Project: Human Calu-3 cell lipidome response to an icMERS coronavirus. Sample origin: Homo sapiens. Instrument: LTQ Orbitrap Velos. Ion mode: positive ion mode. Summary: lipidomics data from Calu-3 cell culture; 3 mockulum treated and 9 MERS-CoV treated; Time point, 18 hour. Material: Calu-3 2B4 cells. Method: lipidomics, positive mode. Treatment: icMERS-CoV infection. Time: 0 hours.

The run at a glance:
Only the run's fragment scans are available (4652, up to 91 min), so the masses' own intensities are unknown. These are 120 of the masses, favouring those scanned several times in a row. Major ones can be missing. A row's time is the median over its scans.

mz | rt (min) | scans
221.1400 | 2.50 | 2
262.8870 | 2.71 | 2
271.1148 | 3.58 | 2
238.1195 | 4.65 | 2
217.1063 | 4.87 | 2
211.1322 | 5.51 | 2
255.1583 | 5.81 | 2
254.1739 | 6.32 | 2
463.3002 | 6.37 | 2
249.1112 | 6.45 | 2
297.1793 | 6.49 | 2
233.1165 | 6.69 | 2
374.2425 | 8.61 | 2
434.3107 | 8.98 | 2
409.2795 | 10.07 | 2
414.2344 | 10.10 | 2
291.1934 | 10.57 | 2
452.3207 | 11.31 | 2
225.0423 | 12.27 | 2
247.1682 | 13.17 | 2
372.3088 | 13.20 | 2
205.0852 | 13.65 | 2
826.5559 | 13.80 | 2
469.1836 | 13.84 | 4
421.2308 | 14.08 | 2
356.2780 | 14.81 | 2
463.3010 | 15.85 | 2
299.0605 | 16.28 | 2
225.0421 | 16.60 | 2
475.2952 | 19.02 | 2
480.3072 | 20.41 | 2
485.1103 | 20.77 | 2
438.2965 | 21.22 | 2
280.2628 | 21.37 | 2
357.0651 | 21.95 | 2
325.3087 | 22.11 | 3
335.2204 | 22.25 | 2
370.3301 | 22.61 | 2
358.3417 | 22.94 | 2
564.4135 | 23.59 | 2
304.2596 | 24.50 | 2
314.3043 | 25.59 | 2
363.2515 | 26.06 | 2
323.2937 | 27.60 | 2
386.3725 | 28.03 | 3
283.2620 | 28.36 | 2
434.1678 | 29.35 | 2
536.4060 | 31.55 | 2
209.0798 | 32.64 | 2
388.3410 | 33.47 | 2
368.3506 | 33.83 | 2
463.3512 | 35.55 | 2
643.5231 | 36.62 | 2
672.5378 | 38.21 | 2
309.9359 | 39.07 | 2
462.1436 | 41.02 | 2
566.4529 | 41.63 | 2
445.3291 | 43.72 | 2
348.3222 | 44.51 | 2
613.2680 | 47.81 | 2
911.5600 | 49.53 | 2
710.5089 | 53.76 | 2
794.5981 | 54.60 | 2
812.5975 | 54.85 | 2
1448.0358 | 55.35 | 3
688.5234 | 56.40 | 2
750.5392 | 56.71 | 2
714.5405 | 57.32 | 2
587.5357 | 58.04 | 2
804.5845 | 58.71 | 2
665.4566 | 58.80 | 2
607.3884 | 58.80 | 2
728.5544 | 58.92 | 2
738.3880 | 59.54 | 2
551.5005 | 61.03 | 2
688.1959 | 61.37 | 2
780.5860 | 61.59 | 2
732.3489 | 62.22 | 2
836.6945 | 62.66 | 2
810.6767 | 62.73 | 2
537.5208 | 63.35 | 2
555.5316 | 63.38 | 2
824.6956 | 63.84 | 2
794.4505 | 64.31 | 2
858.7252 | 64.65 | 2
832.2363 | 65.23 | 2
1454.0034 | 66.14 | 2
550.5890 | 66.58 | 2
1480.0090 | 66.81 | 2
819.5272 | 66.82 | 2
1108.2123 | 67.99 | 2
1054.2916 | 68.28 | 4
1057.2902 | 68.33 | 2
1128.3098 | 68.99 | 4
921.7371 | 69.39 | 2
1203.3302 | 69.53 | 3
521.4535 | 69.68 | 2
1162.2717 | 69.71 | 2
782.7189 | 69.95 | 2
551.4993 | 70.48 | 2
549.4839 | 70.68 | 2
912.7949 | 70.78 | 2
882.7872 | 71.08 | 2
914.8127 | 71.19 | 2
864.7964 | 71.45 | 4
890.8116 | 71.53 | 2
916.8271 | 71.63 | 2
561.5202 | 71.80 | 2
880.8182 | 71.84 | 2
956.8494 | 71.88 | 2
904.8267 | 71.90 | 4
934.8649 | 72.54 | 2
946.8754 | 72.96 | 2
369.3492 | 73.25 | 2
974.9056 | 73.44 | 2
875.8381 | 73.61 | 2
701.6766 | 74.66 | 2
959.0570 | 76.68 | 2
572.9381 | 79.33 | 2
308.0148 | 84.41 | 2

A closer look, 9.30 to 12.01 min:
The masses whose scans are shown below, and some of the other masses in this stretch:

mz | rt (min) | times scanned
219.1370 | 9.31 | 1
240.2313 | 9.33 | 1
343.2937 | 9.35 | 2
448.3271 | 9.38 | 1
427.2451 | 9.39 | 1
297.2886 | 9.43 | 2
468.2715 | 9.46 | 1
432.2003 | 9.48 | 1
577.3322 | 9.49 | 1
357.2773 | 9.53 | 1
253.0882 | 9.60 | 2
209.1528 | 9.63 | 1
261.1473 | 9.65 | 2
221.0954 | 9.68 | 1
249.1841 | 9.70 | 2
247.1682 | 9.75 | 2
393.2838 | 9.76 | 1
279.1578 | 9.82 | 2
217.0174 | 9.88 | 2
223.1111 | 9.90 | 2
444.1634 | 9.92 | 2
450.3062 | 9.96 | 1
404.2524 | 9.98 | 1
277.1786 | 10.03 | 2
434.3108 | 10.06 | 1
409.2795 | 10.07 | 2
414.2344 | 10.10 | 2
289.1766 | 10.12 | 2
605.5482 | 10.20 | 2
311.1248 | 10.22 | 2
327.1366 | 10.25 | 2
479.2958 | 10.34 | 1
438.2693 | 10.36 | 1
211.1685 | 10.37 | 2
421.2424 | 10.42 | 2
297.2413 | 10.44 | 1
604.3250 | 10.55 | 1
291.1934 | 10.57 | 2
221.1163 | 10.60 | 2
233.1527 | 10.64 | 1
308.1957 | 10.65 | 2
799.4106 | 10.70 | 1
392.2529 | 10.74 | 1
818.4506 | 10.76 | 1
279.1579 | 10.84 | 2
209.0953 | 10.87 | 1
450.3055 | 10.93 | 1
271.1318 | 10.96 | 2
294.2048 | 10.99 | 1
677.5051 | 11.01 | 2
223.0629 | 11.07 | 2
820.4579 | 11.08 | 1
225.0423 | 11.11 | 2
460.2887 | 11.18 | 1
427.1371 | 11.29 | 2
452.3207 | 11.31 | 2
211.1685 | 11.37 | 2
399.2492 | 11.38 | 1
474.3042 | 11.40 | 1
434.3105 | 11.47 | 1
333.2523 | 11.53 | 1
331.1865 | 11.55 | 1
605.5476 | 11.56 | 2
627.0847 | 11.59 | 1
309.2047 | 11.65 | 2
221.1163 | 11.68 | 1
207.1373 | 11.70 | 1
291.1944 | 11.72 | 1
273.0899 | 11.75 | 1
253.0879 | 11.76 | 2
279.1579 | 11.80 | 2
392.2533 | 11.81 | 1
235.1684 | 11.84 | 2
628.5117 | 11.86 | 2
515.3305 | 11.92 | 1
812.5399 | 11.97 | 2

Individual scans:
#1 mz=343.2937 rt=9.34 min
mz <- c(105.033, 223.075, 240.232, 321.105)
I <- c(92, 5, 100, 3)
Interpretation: The ion is C19H39N2O3+. Class: Carboxylic acids and derivatives.
Peak formulas, by exact mass: m/z 240.232 C15H30NO+ loss of C4H9NO2 | m/z 105.033 C7H5O+

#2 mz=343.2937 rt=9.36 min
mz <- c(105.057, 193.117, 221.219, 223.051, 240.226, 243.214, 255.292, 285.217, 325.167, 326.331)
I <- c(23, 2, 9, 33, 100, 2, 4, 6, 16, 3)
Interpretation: Best ion formula, uncertain: C19H39N2O3+. Much of the strong signal is not assigned to this ion.

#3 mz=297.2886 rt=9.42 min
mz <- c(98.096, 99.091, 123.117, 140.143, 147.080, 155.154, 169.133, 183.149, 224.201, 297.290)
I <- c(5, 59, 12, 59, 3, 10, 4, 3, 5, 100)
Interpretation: C18H37N2O+; most likely C18H36N2O as [M+H]+. No structure assigned.
Candidates for C18H36N2O [M+H]+, with the chance of each: N-(2,2,6,6-tetramethylpiperidin-4-yl)nonanamide, CCCCCCCCC(=O)NC1CC(C)(C)NC(C)(C)C1 0.16 | CC1(C)CC(OC2CC(C)(C)NC(C)(C)C2)CC(C)(C)N1 0.14 | CC1(C)CCCC(C)(C)N1N1C(C)(C)CC(O)CC1(C)C 0.10 | not listed 0.60
Peak formulas, by exact mass: m/z 297.290 C18H37N2O+ (precursor) | m/z 224.201 C14H26NO+ loss of C4H11N | m/z 183.149 C10H19N2O+ loss of C8H18 | m/z 169.133 C9H17N2O+ loss of C9H20 | m/z 155.154 C9H19N2+ loss of C9H18O | m/z 140.143 C9H18N+ loss of C9H19NO | m/z 123.117 C9H15+ loss of C9H22N2O | m/z 99.091 C5H11N2+ loss of C13H26O | m/z 98.096 C6H12N+ loss of C12H25NO

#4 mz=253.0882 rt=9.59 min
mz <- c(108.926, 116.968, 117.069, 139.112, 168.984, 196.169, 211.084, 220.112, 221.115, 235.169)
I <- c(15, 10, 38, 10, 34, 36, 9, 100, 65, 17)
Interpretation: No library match. No confident formula. Small ions: 139.112 C9H15O+, 117.069 C9H9+.

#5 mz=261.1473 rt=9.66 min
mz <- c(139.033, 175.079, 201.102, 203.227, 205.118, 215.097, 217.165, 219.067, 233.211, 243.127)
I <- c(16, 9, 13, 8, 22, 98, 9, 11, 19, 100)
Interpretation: The ion is C16H21O3+. This scan alone may not settle the call. Much of the strong signal is not assigned to this ion.

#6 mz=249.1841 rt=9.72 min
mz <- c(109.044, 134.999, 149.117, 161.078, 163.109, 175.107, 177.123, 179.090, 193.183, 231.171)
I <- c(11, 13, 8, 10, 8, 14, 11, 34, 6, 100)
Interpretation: The ion is C16H25O2+. This scan alone may not settle the call.

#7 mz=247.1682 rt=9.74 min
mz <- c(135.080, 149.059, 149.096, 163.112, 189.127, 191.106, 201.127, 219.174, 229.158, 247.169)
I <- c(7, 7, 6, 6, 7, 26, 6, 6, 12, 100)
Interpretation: The ion is C16H23O2+.
Peak formulas, by exact mass: m/z 247.169 C16H23O2+ (precursor) | m/z 229.158 C16H21O+ loss of H2O | m/z 219.174 C15H23O+ loss of CO | m/z 201.127 C14H17O+ loss of C2H6O | m/z 191.106 C12H15O2+ loss of C4H8 | m/z 189.127 C13H17O+ loss of C3H6O | m/z 163.112 C11H15O+ loss of C5H8O | m/z 149.096 C10H13O+ loss of C6H10O | m/z 149.059 C9H9O2+ loss of C7H14 | m/z 135.080 C9H11O+ loss of C7H12O

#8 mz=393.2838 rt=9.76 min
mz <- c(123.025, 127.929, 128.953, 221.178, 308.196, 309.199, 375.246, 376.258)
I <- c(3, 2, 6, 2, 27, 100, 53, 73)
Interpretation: Best ion formula, uncertain: C21H37N4O3+. Much of the strong signal is not assigned to this ion.

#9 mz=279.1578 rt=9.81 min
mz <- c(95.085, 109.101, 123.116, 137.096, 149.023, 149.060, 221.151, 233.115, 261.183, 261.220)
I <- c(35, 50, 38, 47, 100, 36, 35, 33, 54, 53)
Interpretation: The ion is C16H23O4+.
Candidates for C16H22O4 [M+H]+, with the chance of each: Octyl hydrogen phthalate, CCCCCCCCOC(=O)c1ccccc1C(=O)O 0.06 | Diisobutyl phthalate, CC(C)COC(=O)c1ccccc1C(=O)OCC(C)C 0.04 | not listed 0.90
Peak formulas, by exact mass: m/z 233.115 C14H17O3+ loss of C2H6O | m/z 149.060 C9H9O2+ loss of C7H14O2 | m/z 149.023 C8H5O3+ loss of C8H18O | m/z 137.096 C9H13O+ loss of C7H10O3 | m/z 123.116 C9H15+ loss of C7H8O4 | m/z 109.101 C8H13+ loss of C8H10O4 | m/z 95.085 C7H11+ loss of C9H12O4

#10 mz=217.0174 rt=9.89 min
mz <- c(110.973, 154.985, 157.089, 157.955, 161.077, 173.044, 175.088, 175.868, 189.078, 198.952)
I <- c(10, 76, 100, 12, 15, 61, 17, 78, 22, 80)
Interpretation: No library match. No confident formula.

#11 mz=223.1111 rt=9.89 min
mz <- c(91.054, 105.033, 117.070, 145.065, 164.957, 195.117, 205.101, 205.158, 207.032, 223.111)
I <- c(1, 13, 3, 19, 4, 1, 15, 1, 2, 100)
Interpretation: C16H15O+; most likely C16H14O as [M+H]+. No structure assigned.
Candidates for C16H14O [M+H]+, with the chance of each: Dypnone, CC(=CC(=O)c1ccccc1)c1ccccc1 0.27 | 2-methyl-1,3-diphenylprop-2-en-1-one, CC(=Cc1ccccc1)C(=O)c1ccccc1 0.04 | not listed 0.69
Peak formulas, by exact mass: m/z 223.111 C16H15O+ (precursor) | m/z 205.101 C16H13+ loss of H2O | m/z 145.065 C10H9O+ loss of C6H6 | m/z 117.070 C9H9+ loss of C7H6O | m/z 105.033 C7H5O+ loss of C9H10 | m/z 91.054 C7H7+ loss of C9H8O

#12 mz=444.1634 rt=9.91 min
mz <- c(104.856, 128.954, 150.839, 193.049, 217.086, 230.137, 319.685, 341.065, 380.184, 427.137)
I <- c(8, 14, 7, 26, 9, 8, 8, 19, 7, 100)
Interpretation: Best ion formula, uncertain: C23H26NO8+.
Peak formulas, by exact mass: m/z 427.137 C23H23O8+ loss of NH3 | m/z 341.065 C18H13O7+ loss of C5H13NO | m/z 230.137 C11H20NO4+ | m/z 217.086 C13H13O3+ | m/z 193.049 C10H9O4+

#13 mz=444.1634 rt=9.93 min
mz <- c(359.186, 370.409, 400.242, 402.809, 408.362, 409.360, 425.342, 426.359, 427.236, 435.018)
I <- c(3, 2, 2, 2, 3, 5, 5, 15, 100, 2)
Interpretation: Best ion formula, uncertain: C23H26NO8+. This scan alone may not settle the call. Much of the strong signal is not assigned to this ion.

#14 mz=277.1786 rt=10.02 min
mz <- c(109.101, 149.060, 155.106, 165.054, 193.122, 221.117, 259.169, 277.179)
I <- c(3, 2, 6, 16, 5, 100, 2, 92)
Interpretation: The ion is C17H25O3+.
Peak formulas, by exact mass: m/z 277.179 C17H25O3+ (precursor) | m/z 221.117 C13H17O3+ loss of C4H8 | m/z 193.122 C12H17O2+ loss of C5H8O | m/z 165.054 C9H9O3+ loss of C8H16 | m/z 155.106 C9H15O2+ loss of C8H10O

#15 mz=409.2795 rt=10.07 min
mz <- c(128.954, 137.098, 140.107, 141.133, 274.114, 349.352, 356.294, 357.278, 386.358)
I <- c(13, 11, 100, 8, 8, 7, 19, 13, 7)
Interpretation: Best ion formula, uncertain: C21H37N4O4+. Another ion of the same compound would help confirm this.
Peak formulas, by exact mass: m/z 140.107 C8H14NO+

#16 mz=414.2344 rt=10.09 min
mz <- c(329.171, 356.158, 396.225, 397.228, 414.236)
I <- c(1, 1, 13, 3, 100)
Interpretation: C21H33N3NaO4+; most likely C21H33N3O4 as [M+Na]+. No structure assigned. Another ion of the same compound would help confirm this.
Peak formulas, by exact mass: m/z 414.236 C21H33N3NaO4+ (precursor) | m/z 396.225 C21H31N3NaO3+ loss of H2O | m/z 356.158 C17H23N3NaO4+ loss of C4H10 | m/z 329.171 C18H26NaO4+ loss of C3H7N3

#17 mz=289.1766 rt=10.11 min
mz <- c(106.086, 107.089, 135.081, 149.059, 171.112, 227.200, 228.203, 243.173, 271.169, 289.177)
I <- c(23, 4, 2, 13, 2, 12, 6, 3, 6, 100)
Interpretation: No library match. No confident formula. Precursor loses CH2O2 to 243.173. Small ions: 135.081 C9H11O+, 106.086 C4H12NO2+.

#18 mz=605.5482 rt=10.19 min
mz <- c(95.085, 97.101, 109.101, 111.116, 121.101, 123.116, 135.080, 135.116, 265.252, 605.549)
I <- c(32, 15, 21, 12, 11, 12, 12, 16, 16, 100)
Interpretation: The ion is C39H73O4+.
Peak formulas, by exact mass: m/z 605.549 C39H73O4+ (precursor) | m/z 265.252 C18H33O+ | m/z 135.116 C10H15+ | m/z 135.080 C9H11O+ | m/z 123.116 C9H15+ | m/z 121.101 C9H13+ | m/z 111.116 C8H15+ | m/z 109.101 C8H13+ | m/z 97.101 C7H13+ | m/z 95.085 C7H11+

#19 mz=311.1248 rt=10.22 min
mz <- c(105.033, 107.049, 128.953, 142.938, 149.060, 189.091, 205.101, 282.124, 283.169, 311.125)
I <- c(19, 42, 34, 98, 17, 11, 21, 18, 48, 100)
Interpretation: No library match. No confident formula.

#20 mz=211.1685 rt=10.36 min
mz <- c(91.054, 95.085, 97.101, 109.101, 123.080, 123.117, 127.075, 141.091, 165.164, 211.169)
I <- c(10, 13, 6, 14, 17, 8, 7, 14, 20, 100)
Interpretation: C13H23O2+; most likely C13H22O2 as [M+H]+. No structure assigned.
Candidates for C13H22O2 [M+H]+, with the chance of each: 2-heptyl-3,4-dimethyl-2H-furan-5-one, CCCCCCCC1OC(=O)C(C)=C1C 0.18 | 5-methyl-3-(5-methylheptyl)furan-2(5H)-one, CCC(C)CCCCC1=CC(C)OC1=O 0.07 | not listed 0.75
Peak formulas, by exact mass: m/z 211.169 C13H23O2+ (precursor) | m/z 165.164 C12H21+ loss of CH2O2 | m/z 141.091 C8H13O2+ loss of C5H10 | m/z 127.075 C7H11O2+ loss of C6H12 | m/z 123.117 C9H15+ loss of C4H8O2 | m/z 123.080 C8H11O+ loss of C5H12O | m/z 109.101 C8H13+ loss of C5H10O2 | m/z 97.101 C7H13+ loss of C6H10O2 | m/z 95.085 C7H11+ loss of C6H12O2 | m/z 91.054 C7H7+

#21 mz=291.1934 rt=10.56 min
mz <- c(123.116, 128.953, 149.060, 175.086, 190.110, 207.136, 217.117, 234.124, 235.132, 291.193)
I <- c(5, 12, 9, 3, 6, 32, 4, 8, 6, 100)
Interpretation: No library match. No confident formula. Precursor loses C4H8 to 235.132. Small ions: 123.116 C9H15+.

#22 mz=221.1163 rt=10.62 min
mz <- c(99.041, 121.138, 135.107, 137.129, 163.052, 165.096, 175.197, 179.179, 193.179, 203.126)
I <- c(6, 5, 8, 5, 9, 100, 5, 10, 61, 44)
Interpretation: The ion is C13H17O3+. This scan alone may not settle the call. Much of the strong signal is not assigned to this ion.

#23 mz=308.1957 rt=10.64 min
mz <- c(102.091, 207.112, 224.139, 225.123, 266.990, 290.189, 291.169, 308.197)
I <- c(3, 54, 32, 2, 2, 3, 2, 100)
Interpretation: C16H26N3O3+; most likely C16H25N3O3 as [M+H]+. No structure assigned.
Peak formulas, by exact mass: m/z 308.197 C16H26N3O3+ (precursor) | m/z 224.139 C11H18N3O2+ loss of C5H8O | m/z 207.112 C11H15N2O2+ loss of C5H11NO | m/z 102.091 C5H12NO+

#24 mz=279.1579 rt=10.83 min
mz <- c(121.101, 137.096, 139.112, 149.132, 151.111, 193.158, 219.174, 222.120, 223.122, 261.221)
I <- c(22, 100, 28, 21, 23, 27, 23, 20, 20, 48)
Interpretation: C16H23O4+; most likely C16H22O4 as [M+H]+. No structure assigned.
Candidates for C16H22O4 [M+H]+, with the chance of each: Dibutyl phthalate, CCCCOC(=O)c1ccccc1C(=O)OCCCC 0.11 | Diisobutyl phthalate, CC(C)COC(=O)c1ccccc1C(=O)OCC(C)C 0.03 | not listed 0.86
Peak formulas, by exact mass: m/z 193.158 C13H21O+ loss of C3H2O3 | m/z 151.111 C10H15O+ loss of C6H8O3 | m/z 149.132 C11H17+ loss of C5H6O4 | m/z 139.112 C9H15O+ loss of C7H8O3 | m/z 137.096 C9H13O+ loss of C7H10O3 | m/z 121.101 C9H13+ loss of C7H10O4

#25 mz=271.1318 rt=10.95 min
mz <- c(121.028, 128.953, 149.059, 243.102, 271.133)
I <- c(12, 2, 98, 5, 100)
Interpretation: Likely bis(4-ethoxyphenyl)methanone, CCOc1ccc(C(=O)c2ccc(OCC)cc2)cc1 (C17H18O3, [M+H]+). Class: Benzene and substituted derivatives.
Candidates for C17H18O3 [M+H]+, with the chance of each: bis(4-ethoxyphenyl)methanone, CCOc1ccc(C(=O)c2ccc(OCC)cc2)cc1 0.75 | bis(3-ethyl-4-hydroxyphenyl)methanone, CCc1cc(C(=O)c2ccc(O)c(CC)c2)ccc1O 0.03 | not listed 0.22
Peak formulas, by exact mass: m/z 271.133 C17H19O3+ (precursor) | m/z 243.102 C15H15O3+ loss of C2H4 | m/z 149.059 C9H9O2+ (piece *C(=O)c1ccc(OCC)cc1) | m/z 121.028 C7H5O2+ loss of C10H14O

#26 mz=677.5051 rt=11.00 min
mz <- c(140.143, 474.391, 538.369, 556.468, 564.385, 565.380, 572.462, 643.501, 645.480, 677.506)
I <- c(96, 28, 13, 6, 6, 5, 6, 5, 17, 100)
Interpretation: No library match. No confident formula. Precursor loses CH4O to 645.480. Small ions: 140.143 C9H18N+.

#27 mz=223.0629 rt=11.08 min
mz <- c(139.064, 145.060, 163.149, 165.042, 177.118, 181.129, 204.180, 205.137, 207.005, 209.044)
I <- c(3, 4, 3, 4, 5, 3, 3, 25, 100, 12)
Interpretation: Likely siloxane background ion. This scan alone may not settle the call.

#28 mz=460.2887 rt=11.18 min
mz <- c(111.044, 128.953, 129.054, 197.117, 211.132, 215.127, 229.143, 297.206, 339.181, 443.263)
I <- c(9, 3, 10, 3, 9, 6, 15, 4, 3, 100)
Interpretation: C23H42NO8+; most likely C23H38O8 as [M+NH4]+. No structure assigned.
Candidates for C23H38O8 [M+NH4]+, with the chance of each: CC1(C)COC(=O)CCCCC(=O)OCCCCCCOC(=O)CCCCC(=O)OC1 0.26 | CC1(C)CCOC(=O)CCCCC(=O)OCC(C)(C)COC(=O)CCCCC(=O)OC1 (in silico) 0.12 | not listed 0.62
Peak formulas, by exact mass: m/z 443.263 C23H39O8+ loss of NH3 | m/z 229.143 C12H21O4+ | m/z 215.127 C11H19O4+ | m/z 211.132 C12H19O3+ | m/z 129.054 C6H9O3+ | m/z 111.044 C6H7O2+

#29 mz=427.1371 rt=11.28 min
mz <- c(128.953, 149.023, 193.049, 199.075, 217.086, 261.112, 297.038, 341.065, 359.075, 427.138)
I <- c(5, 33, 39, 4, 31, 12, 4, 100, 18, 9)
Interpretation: C23H23O8+; most likely C23H22O8 as [M+H]+. No structure assigned.
Peak formulas, by exact mass: m/z 427.138 C23H23O8+ (precursor) | m/z 359.075 C18H15O8+ loss of C5H8 | m/z 341.065 C18H13O7+ loss of C5H10O | m/z 261.112 C15H17O4+ loss of C8H6O4 | m/z 217.086 C13H13O3+ | m/z 193.049 C10H9O4+ | m/z 149.023 C8H5O3+

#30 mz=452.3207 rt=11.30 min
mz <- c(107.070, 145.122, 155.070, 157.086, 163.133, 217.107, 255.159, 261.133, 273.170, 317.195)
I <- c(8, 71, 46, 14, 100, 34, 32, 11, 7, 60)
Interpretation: Likely Bis[2-(2-butoxyethoxy)ethyl] hexandioate, CCCCOCCOCCOC(=O)CCCCC(=O)OCCOCCOCCCC (C22H42O8, [M+NH4]+).
Candidates for C22H42O8 [M+NH4]+, with the chance of each: Bis[2-(2-butoxyethoxy)ethyl] hexandioate, CCCCOCCOCCOC(=O)CCCCC(=O)OCCOCCOCCCC 0.72 | bis[2-[2-(2-methylpropoxy)ethoxy]ethyl] hexanedioate, CC(C)COCCOCCOC(=O)CCCCC(=O)OCCOCCOCC(C)C 0.07 | bis[2-(2-butoxyethoxy)ethyl] 3-methylpentanedioate, CCCCOCCOCCOC(=O)CC(C)CC(=O)OCCOCCOCCCC 0.03 | not listed 0.18
Peak formulas, by exact mass: m/z 217.107 C10H17O5+ | m/z 163.133 C8H19O3+ (piece *OCCOCCOCCCC) | m/z 157.086 C8H13O3+ | m/z 155.070 C8H11O3+ | m/z 145.122 C8H17O2+ (piece *CCOCCOCCCC) | m/z 107.070 C4H11O3+

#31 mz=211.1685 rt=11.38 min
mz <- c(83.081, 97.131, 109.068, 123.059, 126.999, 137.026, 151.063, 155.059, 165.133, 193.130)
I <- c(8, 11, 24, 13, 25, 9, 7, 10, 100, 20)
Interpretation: Best ion formula, uncertain: C13H23O2+. This scan alone may not settle the call. Much of the strong signal is not assigned to this ion.

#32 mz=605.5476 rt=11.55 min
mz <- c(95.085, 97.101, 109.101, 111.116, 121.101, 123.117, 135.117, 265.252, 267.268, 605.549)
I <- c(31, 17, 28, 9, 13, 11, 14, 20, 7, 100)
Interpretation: C39H73O4+; most likely C39H74O5 as [M+H-H2O]+. No structure assigned. Class: Glycerolipids.
Peak formulas, by exact mass: m/z 605.549 C39H73O4+ (precursor) | m/z 267.268 C18H35O+ | m/z 265.252 C18H33O+ | m/z 135.117 C10H15+ | m/z 123.117 C9H15+ | m/z 121.101 C9H13+ | m/z 111.116 C8H15+ | m/z 109.101 C8H13+ | m/z 97.101 C7H13+ | m/z 95.085 C7H11+

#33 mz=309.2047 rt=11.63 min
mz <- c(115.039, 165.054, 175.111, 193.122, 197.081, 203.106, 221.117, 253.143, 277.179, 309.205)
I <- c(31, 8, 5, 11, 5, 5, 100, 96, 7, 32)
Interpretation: The ion is C18H29O4+.
Peak formulas, by exact mass: m/z 309.205 C18H29O4+ (precursor) | m/z 277.179 C17H25O3+ loss of CH4O | m/z 253.143 C14H21O4+ loss of C4H8 | m/z 221.117 C13H17O3+ loss of C5H12O | m/z 197.081 C10H13O4+ loss of C8H16 | m/z 193.122 C12H17O2+ loss of C6H12O2 | m/z 175.111 C12H15O+ loss of C6H14O3 | m/z 165.054 C9H9O3+ loss of C9H20O | m/z 115.039 C5H7O3+ loss of C13H22O

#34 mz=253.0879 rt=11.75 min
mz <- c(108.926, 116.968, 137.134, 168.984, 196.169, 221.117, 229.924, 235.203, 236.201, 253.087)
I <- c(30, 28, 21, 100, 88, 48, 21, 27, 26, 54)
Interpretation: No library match. No confident formula.

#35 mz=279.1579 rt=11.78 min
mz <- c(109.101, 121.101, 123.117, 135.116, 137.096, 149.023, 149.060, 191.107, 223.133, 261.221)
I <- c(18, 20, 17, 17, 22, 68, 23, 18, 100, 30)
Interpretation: C16H23O4+; most likely C16H22O4 as [M+H]+. No structure assigned.
Candidates for C16H22O4 [M+H]+, with the chance of each: Dibutyl phthalate, CCCCOC(=O)c1ccccc1C(=O)OCCCC 0.19 | Diisobutyl phthalate, CC(C)COC(=O)c1ccccc1C(=O)OCC(C)C 0.12 | not listed 0.69
Peak formulas, by exact mass: m/z 223.133 C13H19O3+ loss of C3H4O | m/z 191.107 C12H15O2+ loss of C4H8O2 | m/z 149.060 C9H9O2+ loss of C7H14O2 | m/z 149.023 C8H5O3+ loss of C8H18O | m/z 137.096 C9H13O+ loss of C7H10O3 | m/z 135.116 C10H15+ loss of C6H8O4 | m/z 123.117 C9H15+ loss of C7H8O4 | m/z 121.101 C9H13+ loss of C7H10O4 | m/z 109.101 C8H13+ loss of C8H10O4

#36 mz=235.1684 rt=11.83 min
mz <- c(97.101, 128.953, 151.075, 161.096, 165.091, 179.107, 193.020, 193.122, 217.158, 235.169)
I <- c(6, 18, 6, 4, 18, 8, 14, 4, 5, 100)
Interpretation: C15H23O2+; most likely C15H22O2 as [M+H]+. No structure assigned.
Peak formulas, by exact mass: m/z 235.169 C15H23O2+ (precursor) | m/z 217.158 C15H21O+ loss of H2O | m/z 193.122 C12H17O2+ loss of C3H6 | m/z 179.107 C11H15O2+ loss of C4H8 | m/z 165.091 C10H13O2+ loss of C5H10 | m/z 161.096 C11H13O+ loss of C4H10O | m/z 151.075 C9H11O2+ loss of C6H12 | m/z 97.101 C7H13+ loss of C8H10O2

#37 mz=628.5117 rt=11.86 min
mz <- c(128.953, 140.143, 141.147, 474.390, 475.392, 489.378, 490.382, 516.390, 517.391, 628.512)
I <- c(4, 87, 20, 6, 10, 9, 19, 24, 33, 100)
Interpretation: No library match. Candidate ion formulas, none certain: C36H70NO7+, score 0.14. Small ions: 140.143 C9H18N+.

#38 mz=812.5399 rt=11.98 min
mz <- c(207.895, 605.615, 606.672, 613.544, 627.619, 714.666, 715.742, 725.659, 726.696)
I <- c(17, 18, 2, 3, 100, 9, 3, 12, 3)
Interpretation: Best ion formula, uncertain: C44H79NO10P+. This scan alone may not settle the call. Much of the strong signal is not assigned to this ion.

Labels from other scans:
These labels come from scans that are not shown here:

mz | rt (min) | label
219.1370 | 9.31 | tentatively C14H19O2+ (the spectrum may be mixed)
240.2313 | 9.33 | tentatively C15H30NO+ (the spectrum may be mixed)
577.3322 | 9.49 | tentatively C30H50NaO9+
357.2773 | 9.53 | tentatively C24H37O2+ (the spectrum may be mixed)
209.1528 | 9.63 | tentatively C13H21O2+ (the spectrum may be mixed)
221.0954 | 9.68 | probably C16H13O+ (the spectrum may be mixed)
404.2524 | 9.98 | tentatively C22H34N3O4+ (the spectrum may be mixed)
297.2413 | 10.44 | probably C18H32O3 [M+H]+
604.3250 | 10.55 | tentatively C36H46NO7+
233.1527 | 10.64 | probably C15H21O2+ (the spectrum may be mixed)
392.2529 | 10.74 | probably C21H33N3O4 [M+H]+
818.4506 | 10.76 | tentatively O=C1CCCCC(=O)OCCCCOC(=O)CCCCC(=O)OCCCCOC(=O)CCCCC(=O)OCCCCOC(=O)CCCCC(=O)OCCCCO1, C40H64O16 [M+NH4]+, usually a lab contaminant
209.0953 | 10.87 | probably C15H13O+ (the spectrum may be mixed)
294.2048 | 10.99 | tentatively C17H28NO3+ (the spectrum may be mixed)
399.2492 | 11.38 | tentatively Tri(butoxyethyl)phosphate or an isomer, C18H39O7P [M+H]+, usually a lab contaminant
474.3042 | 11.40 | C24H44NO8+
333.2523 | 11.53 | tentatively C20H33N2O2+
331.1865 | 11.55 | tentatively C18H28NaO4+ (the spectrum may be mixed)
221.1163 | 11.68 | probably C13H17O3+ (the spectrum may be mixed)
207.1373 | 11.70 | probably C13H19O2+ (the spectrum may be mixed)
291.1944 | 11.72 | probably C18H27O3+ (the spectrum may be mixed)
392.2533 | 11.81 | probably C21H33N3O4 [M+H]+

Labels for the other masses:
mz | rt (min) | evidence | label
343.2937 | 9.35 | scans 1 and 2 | C19H39N2O3+
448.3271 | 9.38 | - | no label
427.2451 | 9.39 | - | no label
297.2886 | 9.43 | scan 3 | probably C18H36N2O [M+H]+
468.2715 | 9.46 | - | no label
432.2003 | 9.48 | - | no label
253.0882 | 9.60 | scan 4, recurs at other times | no label (perhaps background, or a peak's tail)
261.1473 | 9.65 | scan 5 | probably C16H21O3+ (the spectrum may be mixed)
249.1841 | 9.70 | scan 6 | probably C16H25O2+
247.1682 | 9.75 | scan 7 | C16H23O2+
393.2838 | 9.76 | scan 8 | tentatively C21H37N4O3+ (the spectrum may be mixed)
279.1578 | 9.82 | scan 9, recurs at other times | C16H23O4+ (perhaps background, or a peak's tail)
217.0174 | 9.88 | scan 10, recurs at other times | no label (perhaps background, or a peak's tail)
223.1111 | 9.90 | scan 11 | probably C16H14O [M+H]+
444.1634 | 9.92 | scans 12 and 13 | tentatively C23H26NO8+
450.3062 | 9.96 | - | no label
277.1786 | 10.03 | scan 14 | C17H25O3+
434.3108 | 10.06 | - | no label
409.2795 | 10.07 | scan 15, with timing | probably [M+NH4]+ of the molecule that gives 414.2344 (C21H33N3O4)
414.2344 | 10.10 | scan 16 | probably C21H33N3O4 [M+Na]+
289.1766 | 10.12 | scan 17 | no label
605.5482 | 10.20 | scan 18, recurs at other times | C39H73O4+ (perhaps background, or a peak's tail)
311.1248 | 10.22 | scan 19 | no label
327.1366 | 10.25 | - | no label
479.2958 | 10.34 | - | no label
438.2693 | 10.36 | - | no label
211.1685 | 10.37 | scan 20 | probably C13H22O2 [M+H]+
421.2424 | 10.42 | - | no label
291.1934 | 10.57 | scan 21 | no label
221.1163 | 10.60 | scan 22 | probably C13H17O3+ (the spectrum may be mixed)
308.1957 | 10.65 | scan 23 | probably C16H25N3O3 [M+H]+
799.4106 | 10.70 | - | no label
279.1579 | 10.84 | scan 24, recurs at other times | probably C16H22O4 [M+H]+ (perhaps background, or a peak's tail)
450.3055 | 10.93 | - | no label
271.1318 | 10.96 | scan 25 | likely bis(4-ethoxyphenyl)methanone, C17H18O3 [M+H]+
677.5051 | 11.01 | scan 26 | no label
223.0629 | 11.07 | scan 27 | probably a siloxane background ion
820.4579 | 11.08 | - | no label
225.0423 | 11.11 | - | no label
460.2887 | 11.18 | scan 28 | probably C23H38O8 [M+NH4]+
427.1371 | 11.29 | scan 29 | probably C23H22O8 [M+H]+
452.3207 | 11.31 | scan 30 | likely Bis[2-(2-butoxyethoxy)ethyl] hexandioate, C22H42O8 [M+NH4]+, usually a lab contaminant
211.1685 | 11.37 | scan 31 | tentatively C13H23O2+ (the spectrum may be mixed)
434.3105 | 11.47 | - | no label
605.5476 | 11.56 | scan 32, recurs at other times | probably C39H74O5 [M+H-H2O]+ (perhaps background, or a peak's tail)
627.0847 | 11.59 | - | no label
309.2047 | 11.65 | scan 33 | C18H29O4+
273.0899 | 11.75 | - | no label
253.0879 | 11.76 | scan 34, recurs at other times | no label (perhaps background, or a peak's tail)
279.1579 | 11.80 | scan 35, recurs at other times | probably C16H22O4 [M+H]+ (perhaps background, or a peak's tail)
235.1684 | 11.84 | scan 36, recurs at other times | probably C15H22O2 [M+H]+ (perhaps background, or a peak's tail)
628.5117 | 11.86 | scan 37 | no label
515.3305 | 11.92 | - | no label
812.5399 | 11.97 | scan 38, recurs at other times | tentatively C44H79NO10P+ (the spectrum may be mixed) (perhaps background, or a peak's tail)

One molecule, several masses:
- At 10.10 min, 2 masses probably come from one molecule, C21H33N3O4: 414.2344 [M+Na]+ and 409.2795 [M+NH4]+.